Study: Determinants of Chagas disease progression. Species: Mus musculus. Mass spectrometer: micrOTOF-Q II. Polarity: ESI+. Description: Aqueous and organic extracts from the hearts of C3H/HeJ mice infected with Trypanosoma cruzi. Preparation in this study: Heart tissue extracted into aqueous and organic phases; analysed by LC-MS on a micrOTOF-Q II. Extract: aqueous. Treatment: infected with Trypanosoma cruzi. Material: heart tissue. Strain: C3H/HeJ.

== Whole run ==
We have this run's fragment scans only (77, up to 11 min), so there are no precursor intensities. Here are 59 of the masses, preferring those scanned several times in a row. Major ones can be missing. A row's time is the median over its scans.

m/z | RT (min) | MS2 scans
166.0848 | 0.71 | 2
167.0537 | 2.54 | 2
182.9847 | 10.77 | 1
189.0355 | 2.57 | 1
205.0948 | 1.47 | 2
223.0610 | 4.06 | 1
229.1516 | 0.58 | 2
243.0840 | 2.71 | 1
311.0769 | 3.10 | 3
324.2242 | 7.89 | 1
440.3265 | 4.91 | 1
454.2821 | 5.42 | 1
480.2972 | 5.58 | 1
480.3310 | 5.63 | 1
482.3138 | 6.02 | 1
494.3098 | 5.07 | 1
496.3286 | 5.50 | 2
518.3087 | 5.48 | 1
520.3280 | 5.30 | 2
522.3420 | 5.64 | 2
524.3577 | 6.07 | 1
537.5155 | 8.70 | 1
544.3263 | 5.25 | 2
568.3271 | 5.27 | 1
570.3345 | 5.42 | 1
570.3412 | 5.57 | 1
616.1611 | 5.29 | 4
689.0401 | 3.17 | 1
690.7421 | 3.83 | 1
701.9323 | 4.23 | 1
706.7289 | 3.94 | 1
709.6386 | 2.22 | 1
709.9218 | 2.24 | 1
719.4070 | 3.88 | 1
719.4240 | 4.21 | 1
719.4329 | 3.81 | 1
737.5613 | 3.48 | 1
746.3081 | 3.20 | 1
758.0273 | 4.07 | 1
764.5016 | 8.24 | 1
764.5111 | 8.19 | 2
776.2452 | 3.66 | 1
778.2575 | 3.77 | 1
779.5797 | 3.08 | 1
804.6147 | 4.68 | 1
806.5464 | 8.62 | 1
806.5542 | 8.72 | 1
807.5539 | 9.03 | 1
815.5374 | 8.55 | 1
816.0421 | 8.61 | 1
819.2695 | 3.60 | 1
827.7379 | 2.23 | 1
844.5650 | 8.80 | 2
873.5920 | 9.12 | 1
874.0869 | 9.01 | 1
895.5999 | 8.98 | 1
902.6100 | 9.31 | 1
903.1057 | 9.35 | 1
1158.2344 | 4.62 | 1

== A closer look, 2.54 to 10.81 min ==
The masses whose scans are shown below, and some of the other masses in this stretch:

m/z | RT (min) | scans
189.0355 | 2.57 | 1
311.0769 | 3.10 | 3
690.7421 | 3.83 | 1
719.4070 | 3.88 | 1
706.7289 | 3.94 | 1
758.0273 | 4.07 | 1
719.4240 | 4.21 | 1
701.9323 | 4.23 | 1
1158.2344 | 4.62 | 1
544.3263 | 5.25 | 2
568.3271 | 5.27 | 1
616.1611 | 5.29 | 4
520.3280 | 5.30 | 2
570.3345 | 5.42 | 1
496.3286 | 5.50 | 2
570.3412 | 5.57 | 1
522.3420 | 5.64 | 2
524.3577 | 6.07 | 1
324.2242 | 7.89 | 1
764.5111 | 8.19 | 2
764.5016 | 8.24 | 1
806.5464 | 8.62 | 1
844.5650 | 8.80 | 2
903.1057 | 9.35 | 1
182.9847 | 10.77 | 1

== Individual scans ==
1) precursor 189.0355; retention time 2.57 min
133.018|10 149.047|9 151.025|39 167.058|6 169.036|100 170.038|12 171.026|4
Tentative composition C5H10NaO6+. This ion alone may not settle the call. Some main peaks are unassigned, so the spectrum may be mixed.

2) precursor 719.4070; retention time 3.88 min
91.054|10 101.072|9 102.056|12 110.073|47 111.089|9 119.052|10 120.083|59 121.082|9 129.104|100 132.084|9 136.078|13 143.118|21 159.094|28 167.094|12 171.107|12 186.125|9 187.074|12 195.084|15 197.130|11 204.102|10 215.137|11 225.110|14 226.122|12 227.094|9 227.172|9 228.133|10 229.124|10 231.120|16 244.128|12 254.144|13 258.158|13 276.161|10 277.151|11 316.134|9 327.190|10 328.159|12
By mass alone: 102.056 C4H8NO2+, 101.072 C4H9N2O+.

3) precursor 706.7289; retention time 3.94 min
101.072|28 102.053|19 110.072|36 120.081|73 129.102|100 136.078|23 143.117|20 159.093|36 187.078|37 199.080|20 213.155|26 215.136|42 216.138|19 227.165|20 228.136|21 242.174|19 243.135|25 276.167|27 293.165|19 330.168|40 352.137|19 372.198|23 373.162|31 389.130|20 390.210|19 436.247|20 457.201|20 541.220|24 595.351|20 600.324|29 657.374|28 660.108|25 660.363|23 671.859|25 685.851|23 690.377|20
By mass alone: 120.081 C8H10N+, 102.053 C4H8NO2+, 101.072 C4H9N2O+. Often a marker: 120.081 (phenylalanine immonium); isomers are possible.

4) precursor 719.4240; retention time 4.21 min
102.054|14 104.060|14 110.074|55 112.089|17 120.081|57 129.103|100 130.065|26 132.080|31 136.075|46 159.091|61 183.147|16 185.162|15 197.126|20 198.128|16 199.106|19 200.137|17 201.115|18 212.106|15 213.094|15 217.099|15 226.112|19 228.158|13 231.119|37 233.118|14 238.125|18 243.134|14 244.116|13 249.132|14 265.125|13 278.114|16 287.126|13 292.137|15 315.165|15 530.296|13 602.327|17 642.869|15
By mass alone: 102.054 C4H8NO2+.

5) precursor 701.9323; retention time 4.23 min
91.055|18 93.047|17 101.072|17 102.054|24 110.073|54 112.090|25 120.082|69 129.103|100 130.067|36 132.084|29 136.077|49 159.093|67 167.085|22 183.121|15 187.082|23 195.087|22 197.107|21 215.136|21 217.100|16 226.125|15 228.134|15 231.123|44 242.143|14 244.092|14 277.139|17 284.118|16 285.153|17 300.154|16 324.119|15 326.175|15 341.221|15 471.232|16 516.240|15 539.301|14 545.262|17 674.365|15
By mass alone: 102.054 C4H8NO2+, 101.072 C4H9N2O+.

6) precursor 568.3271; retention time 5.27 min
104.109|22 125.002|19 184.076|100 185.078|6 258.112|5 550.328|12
Tentatively the lipid PC 18:1;O2 (C26H50NO10P, [M+H]+). A better scan would help confirm this. Confidence 0.82.
Annotated peaks:
104.109 = C5H14NO+
184.076 = C12H10NO+

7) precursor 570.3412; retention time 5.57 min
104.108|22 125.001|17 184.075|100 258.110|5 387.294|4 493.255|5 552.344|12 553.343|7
Formula candidates: C26H53NO10P+ 0.08. By mass alone: 104.108 C5H14NO+. Often a marker: 104.108 (choline); isomers are possible.

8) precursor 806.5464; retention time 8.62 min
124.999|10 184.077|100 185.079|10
Tentative composition C45H77NO9P+. Confidence 0.64.
Annotated peaks:
124.999 = C2H6O4P+
184.077 = C12H10NO+

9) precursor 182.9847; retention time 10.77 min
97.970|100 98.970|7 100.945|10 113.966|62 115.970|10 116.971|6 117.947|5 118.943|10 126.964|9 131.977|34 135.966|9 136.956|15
Likely inorganic or metal-containing ion. Confidence 0.80.

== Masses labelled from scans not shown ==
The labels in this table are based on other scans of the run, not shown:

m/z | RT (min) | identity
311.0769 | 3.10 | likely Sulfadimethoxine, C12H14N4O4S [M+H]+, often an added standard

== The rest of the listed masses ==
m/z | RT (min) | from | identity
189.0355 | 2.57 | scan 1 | tentatively C5H10NaO6+ (the spectrum may be mixed)
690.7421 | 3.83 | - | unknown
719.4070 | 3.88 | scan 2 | unknown
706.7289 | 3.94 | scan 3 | unknown
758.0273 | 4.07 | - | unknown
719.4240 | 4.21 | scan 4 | unknown
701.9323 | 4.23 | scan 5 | unknown
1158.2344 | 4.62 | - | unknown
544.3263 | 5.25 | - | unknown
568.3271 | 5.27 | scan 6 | tentatively PC 18:1;O2, C26H50NO10P [M+H]+
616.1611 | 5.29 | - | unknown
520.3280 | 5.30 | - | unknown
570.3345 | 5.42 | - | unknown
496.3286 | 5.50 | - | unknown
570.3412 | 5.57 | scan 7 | unknown
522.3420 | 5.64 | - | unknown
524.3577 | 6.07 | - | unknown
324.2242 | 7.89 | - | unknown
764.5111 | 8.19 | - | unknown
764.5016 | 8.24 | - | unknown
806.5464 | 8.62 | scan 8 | tentatively C45H77NO9P+
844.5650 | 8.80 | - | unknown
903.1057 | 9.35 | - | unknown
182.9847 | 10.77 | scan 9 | probably an inorganic or metal-containing ion